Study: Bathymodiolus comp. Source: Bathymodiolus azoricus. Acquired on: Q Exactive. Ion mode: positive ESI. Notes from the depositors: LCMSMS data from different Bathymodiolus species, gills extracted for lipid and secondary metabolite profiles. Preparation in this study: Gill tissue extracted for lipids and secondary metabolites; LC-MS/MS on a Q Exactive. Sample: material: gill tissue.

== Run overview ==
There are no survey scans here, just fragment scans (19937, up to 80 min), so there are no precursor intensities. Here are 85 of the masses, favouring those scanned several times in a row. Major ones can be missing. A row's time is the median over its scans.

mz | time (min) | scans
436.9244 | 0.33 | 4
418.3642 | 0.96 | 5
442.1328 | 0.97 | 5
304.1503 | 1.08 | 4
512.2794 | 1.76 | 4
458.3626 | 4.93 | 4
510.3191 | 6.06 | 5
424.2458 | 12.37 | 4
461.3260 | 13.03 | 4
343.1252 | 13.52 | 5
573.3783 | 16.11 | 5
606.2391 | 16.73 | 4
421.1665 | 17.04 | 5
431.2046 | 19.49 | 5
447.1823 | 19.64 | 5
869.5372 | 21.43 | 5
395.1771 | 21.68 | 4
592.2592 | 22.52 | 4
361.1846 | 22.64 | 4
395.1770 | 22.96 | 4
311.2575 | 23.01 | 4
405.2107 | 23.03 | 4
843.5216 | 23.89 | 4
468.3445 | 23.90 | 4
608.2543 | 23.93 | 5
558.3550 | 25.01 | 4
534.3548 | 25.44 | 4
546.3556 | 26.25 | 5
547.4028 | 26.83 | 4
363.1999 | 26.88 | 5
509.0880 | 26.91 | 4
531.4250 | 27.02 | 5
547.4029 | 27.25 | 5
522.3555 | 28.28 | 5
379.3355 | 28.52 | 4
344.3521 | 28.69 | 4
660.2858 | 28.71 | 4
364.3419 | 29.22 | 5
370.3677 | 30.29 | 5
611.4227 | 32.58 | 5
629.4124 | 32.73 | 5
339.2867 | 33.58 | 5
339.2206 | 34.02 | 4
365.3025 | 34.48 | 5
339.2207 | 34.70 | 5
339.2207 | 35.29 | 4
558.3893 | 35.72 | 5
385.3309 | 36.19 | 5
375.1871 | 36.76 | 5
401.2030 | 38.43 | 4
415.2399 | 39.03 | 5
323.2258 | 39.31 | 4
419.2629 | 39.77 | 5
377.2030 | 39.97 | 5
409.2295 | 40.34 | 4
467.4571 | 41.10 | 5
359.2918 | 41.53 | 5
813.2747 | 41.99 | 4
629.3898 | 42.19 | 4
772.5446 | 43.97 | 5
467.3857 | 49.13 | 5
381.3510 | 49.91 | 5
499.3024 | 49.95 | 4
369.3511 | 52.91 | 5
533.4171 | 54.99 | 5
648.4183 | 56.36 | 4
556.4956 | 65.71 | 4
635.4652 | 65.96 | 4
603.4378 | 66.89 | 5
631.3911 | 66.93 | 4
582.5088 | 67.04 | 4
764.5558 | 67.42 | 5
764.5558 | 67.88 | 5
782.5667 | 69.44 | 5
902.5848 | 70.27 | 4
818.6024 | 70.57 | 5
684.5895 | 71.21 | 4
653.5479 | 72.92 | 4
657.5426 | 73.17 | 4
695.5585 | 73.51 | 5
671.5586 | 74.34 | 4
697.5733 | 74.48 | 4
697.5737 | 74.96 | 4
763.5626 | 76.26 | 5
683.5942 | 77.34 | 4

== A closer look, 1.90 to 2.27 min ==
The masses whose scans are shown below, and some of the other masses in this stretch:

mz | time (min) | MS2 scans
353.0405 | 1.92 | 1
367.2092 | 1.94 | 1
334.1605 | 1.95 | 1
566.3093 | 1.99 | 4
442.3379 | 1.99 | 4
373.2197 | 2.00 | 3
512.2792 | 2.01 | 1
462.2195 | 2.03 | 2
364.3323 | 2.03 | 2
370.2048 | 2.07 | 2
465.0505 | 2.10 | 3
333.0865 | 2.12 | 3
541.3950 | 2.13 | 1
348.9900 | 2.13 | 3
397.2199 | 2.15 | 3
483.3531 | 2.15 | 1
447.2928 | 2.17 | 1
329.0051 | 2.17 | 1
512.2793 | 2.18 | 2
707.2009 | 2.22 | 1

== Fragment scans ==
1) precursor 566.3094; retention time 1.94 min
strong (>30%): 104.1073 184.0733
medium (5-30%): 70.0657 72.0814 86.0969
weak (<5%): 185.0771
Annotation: Best ion formula, uncertain: C26H49NO10P+. Confidence 0.63.
Peak formulas, by exact mass: m/z 184.0733 C5H15NO4P+; m/z 104.1073 C5H14NO+; m/z 86.0969 C5H12N+; m/z 72.0814 C4H10N+; m/z 70.0657 C4H8N+

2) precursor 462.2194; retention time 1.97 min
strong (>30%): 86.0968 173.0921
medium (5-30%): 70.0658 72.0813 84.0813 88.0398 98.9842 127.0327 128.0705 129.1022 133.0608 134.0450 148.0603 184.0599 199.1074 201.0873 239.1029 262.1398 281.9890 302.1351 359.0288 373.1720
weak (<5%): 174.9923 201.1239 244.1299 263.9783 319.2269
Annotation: C18H32N5O9+; most likely C18H31N5O9 as [M+H]+. No structure assigned. Confidence 0.93.
Ranked candidates for C18H31N5O9 [M+H]+: Ala-gamma-Glu-meso-Dap-Ala, CC(N)C(=O)NC(CCC(=O)NC(CCCC(N)C(=O)O)C(=O)NC(C)C(=O)O)C(=O)O 0.49; not listed 0.51
Peak formulas, by exact mass: m/z 373.1720 C15H25N4O7+; m/z 302.1351 C12H20N3O6+; m/z 262.1398 C10H20N3O5+; m/z 244.1299 C10H18N3O4+; m/z 239.1029 C11H15N2O4+; m/z 201.1239 C9H17N2O3+; m/z 201.0873 C8H13N2O4+; m/z 173.0921 C7H13N2O3+; m/z 148.0603 C5H10NO4+; m/z 134.0450 C4H8NO4+; m/z 133.0608 C4H9N2O3+; m/z 129.1022 C6H13N2O+; m/z 128.0705 C6H10NO2+; m/z 88.0398 C3H6NO2+; m/z 86.0968 C5H12N+; m/z 84.0813 C5H10N+; m/z 72.0813 C4H10N+; m/z 70.0658 C4H8N+

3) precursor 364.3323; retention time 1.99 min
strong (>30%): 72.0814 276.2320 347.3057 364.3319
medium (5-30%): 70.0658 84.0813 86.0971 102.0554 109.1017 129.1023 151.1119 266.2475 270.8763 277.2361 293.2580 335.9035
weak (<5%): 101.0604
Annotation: C22H42N3O+; most likely C22H41N3O as [M+H]+. No structure assigned. Confidence 0.96.
Ranked candidates for C22H41N3O [M+H]+: CC(C)=CCCC(C)=CCCC(C)=CC(=O)NCCCNCCCCN (in silico) 0.10; CC(C)=CCCC(C)=CCCC(C)=CC(=O)NCCCCNCCCN (in silico) 0.04; not listed 0.86
Peak formulas, by exact mass: m/z 364.3319 precursor; m/z 347.3057 C22H39N2O+; m/z 276.2320 C18H30NO+; m/z 151.1119 C10H15O+; m/z 129.1023 C6H13N2O+; m/z 109.1017 C8H13+; m/z 86.0971 C5H12N+; m/z 84.0813 C5H10N+; m/z 72.0814 C4H10N+; m/z 70.0658 C4H8N+

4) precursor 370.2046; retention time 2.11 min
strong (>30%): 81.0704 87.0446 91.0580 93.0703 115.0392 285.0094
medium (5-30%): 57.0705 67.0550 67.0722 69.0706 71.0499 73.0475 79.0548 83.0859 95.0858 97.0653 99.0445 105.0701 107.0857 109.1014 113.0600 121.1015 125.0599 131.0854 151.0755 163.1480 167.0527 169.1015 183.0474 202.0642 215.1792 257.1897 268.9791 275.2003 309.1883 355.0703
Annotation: Best ion formula, uncertain: C19H32NO4S+. The call may need more than this one scan. Confidence 0.54.
Peak formulas, by exact mass: m/z 309.1883 C18H29O2S+; m/z 215.1792 C16H23+; m/z 183.0474 C9H11O2S+; m/z 169.1015 C13H13+; m/z 167.0527 C9H11OS+; m/z 163.1480 C12H19+; m/z 151.0755 C9H11O2+; m/z 131.0854 C10H11+; m/z 125.0599 C7H9O2+; m/z 121.1015 C9H13+; m/z 115.0392 C5H7O3+; m/z 113.0600 C6H9O2+; m/z 109.1014 C8H13+; m/z 107.0857 C8H11+; m/z 105.0701 C8H9+; m/z 99.0445 C5H7O2+; m/z 97.0653 C6H9O+; m/z 95.0858 C7H11+; m/z 93.0703 C7H9+; m/z 91.0580 C4H11S+; m/z 87.0446 C4H7O2+; m/z 83.0859 C6H11+; m/z 81.0704 C6H9+; m/z 79.0548 C6H7+; m/z 71.0499 C4H7O+; m/z 69.0706 C5H9+; m/z 67.0550 C5H7+; m/z 57.0705 C4H9+

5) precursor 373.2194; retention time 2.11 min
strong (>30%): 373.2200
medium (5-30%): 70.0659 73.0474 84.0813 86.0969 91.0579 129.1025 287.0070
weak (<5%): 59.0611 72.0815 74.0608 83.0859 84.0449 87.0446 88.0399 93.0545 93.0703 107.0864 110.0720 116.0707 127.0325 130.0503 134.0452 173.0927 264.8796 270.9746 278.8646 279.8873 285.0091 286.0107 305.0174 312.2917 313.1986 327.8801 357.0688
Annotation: Fragments with one fitting formula: 129.1025 C6H13N2O+, 116.0707 C5H10NO2+, 93.0703 C7H9+, 93.0545 C3H9O3+, 88.0399 C3H6NO2+, 87.0446 C4H7O2+, 86.0969 C5H12N+, 84.0813 C5H10N+, 84.0449 C4H6NO+, 72.0815 C4H10N+, 70.0659 C4H8N+, 59.0611 C2H7N2+. Often a marker: 86.0969 (leucine or isoleucine immonium), 84.0813 (lysine or pipecolate immonium), 70.0659 (proline immonium); isomers are possible.

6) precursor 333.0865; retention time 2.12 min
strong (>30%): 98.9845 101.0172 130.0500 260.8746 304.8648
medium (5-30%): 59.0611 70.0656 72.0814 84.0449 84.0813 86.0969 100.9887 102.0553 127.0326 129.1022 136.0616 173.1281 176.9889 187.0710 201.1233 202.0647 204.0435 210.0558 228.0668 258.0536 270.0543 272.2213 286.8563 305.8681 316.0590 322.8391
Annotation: Precursor loses C5H7NO3 to 204.0435. Fragments with one fitting formula: 130.0500 C5H8NO3+, 102.0553 C4H8NO2+, 86.0969 C5H12N+, 84.0813 C5H10N+, 84.0449 C4H6NO+, 72.0814 C4H10N+, 70.0656 C4H8N+, 59.0611 C2H7N2+. Often a marker: 86.0969 (leucine or isoleucine immonium), 84.0813 (lysine or pipecolate immonium), 84.0449 (glutamate or glutamine fragment); isomers are possible.

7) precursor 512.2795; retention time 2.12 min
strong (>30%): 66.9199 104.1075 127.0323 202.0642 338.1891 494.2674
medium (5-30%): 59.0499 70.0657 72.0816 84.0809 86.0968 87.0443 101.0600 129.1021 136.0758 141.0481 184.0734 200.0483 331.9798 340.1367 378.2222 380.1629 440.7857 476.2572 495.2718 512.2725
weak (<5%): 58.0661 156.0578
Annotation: Fragments with one fitting formula: 136.0758 C8H10NO+, 104.1075 C5H14NO+, 101.0600 C5H9O2+, 87.0443 C4H7O2+, 86.0968 C5H12N+, 84.0809 C5H10N+, 72.0816 C4H10N+, 70.0657 C4H8N+, 59.0499 C3H7O+. Often a marker: 104.1075 (choline), 70.0657 (proline immonium); isomers are possible.

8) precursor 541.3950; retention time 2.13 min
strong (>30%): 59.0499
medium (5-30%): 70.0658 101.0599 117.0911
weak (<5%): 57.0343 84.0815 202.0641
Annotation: Fragments with one fitting formula: 117.0911 C6H13O2+, 101.0599 C5H9O2+, 70.0658 C4H8N+, 59.0499 C3H7O+. Formula candidates: C28H53N4O6+ 0.09.

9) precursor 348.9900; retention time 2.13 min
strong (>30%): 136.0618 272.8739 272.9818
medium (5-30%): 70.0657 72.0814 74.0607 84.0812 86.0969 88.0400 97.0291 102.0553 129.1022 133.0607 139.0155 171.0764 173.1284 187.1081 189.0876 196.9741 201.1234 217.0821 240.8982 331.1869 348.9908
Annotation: Fragments with one fitting formula: 136.0618 C5H6N5+, 102.0553 C4H8NO2+, 97.0291 C5H5O2+, 88.0400 C3H6NO2+, 86.0969 C5H12N+, 84.0812 C5H10N+, 74.0607 C3H8NO+, 72.0814 C4H10N+, 70.0657 C4H8N+. Often a marker: 136.0618 (protonated adenine); isomers are possible.

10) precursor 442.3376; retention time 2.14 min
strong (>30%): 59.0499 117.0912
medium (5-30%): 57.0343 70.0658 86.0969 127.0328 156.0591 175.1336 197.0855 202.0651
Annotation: [M+NH4]+ of C21H44O8, probably PPG (7), CC(O)COC(C)COC(C)COC(C)COC(C)COC(C)COC(C)CO. Confidence 0.86.
Ranked candidates for C21H44O8 [M+NH4]+: PPG (7), CC(O)COC(C)COC(C)COC(C)COC(C)COC(C)COC(C)CO 0.86; not listed 0.14
Peak formulas, by exact mass: m/z 175.1336 C9H19O3+; m/z 117.0912 C6H13O2+; m/z 59.0499 C3H7O+; m/z 57.0343 C3H5O+

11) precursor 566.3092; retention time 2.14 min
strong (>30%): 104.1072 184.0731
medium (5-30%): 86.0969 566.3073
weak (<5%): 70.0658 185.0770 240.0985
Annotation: Best ion formula, uncertain: C26H49NO10P+. Confidence 0.63.
Peak formulas, by exact mass: m/z 566.3073 precursor; m/z 184.0731 C5H15NO4P+; m/z 104.1072 C5H14NO+; m/z 86.0969 C5H12N+; m/z 70.0658 C4H8N+

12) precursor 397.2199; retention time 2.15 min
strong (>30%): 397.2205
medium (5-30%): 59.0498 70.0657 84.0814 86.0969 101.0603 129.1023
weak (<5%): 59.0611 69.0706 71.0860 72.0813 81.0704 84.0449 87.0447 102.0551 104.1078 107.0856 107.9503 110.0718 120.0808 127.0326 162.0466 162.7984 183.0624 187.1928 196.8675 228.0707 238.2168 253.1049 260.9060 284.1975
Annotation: Fragments with one fitting formula: 129.1023 C6H13N2O+, 120.0808 C8H10N+, 110.0718 C5H8N3+, 107.0856 C8H11+, 104.1078 C5H14NO+, 102.0551 C4H8NO2+, 101.0603 C5H9O2+, 87.0447 C4H7O2+, 86.0969 C5H12N+, 84.0814 C5H10N+, 84.0449 C4H6NO+, 81.0704 C6H9+, 72.0813 C4H10N+, 71.0860 C5H11+, 70.0657 C4H8N+, 69.0706 C5H9+, 59.0611 C2H7N2+, 59.0498 C3H7O+. Often a marker: 110.0718 (histidine immonium), 104.1078 (choline), 86.0969 (leucine or isoleucine immonium); isomers are possible.

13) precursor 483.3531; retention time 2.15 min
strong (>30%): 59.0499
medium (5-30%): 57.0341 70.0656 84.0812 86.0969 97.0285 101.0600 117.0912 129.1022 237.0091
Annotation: Fragments with one fitting formula: 117.0912 C6H13O2+, 101.0600 C5H9O2+, 97.0285 C5H5O2+, 86.0969 C5H12N+, 84.0812 C5H10N+, 70.0656 C4H8N+, 59.0499 C3H7O+, 57.0341 C3H5O+.

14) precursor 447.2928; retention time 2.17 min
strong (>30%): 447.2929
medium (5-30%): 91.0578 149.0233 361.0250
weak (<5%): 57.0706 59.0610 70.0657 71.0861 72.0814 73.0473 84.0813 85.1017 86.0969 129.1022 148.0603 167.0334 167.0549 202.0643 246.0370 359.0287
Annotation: Fragments with one fitting formula: 86.0969 C5H12N+, 85.1017 C6H13+, 84.0813 C5H10N+, 72.0814 C4H10N+, 71.0861 C5H11+, 70.0657 C4H8N+, 59.0610 C2H7N2+, 57.0706 C4H9+. Often a marker: 86.0969 (leucine or isoleucine immonium); isomers are possible.

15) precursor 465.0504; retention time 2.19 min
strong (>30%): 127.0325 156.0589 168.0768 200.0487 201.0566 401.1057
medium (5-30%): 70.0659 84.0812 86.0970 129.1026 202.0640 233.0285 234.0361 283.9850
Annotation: Fragments with one fitting formula: 168.0768 C7H10N3O2+, 129.1026 C6H13N2O+, 86.0970 C5H12N+, 84.0812 C5H10N+, 70.0659 C4H8N+. Often a marker: 70.0659 (proline immonium); isomers are possible.

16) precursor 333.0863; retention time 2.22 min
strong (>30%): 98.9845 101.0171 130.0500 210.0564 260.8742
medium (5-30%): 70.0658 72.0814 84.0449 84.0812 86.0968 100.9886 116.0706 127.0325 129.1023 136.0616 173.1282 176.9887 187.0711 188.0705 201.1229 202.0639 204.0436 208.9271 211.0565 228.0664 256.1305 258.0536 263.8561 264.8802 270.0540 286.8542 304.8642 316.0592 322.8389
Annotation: Precursor loses C5H7NO3 to 204.0436. Fragments with one fitting formula: 130.0500 C5H8NO3+, 129.1023 C6H13N2O+, 116.0706 C5H10NO2+, 86.0968 C5H12N+, 84.0812 C5H10N+, 84.0449 C4H6NO+, 72.0814 C4H10N+, 70.0658 C4H8N+. Often a marker: 86.0968 (leucine or isoleucine immonium), 84.0812 (lysine or pipecolate immonium), 84.0449 (glutamate or glutamine fragment); isomers are possible.

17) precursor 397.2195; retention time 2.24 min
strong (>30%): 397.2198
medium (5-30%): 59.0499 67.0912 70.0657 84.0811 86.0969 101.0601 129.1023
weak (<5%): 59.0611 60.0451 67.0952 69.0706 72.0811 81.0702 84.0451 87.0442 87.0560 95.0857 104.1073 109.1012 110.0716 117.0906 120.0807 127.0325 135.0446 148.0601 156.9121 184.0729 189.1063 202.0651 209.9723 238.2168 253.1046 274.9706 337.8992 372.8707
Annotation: Fragments with one fitting formula: 129.1023 C6H13N2O+, 120.0807 C8H10N+, 110.0716 C5H8N3+, 109.1012 C8H13+, 104.1073 C5H14NO+, 101.0601 C5H9O2+, 95.0857 C7H11+, 87.0560 C3H7N2O+, 87.0442 C4H7O2+, 86.0969 C5H12N+, 84.0811 C5H10N+, 84.0451 C4H6NO+, 81.0702 C6H9+, 72.0811 C4H10N+, 70.0657 C4H8N+, 69.0706 C5H9+, 60.0451 C2H6NO+, 59.0611 C2H7N2+, 59.0499 C3H7O+. Often a marker: 120.0807 (phenylalanine immonium), 104.1073 (choline), 84.0811 (lysine or pipecolate immonium); isomers are possible.

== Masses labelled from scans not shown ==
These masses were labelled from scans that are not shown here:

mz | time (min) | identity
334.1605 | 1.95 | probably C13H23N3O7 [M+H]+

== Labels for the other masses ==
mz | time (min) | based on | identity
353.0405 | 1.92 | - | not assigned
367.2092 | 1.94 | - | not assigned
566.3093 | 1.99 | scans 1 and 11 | tentatively C26H49NO10P+
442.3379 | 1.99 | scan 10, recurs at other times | likely PPG (7), C21H44O8 [M+NH4]+, usually a lab contaminant (perhaps background, or a peak's tail)
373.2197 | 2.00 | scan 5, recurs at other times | not assigned (perhaps background, or a peak's tail)
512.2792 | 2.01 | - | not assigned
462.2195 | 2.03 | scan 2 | probably C18H31N5O9 [M+H]+
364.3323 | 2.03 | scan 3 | probably C22H41N3O [M+H]+
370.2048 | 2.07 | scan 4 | tentatively C19H32NO4S+
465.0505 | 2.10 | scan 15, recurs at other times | not assigned (perhaps background, or a peak's tail)
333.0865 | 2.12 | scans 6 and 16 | not assigned
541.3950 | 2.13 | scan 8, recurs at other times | not assigned (perhaps background, or a peak's tail)
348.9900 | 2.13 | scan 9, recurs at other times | not assigned (perhaps background, or a peak's tail)
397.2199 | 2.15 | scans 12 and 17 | not assigned
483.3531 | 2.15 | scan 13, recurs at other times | not assigned (perhaps background, or a peak's tail)
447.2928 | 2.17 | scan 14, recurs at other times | not assigned (perhaps background, or a peak's tail)
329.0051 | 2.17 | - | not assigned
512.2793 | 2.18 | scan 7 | not assigned
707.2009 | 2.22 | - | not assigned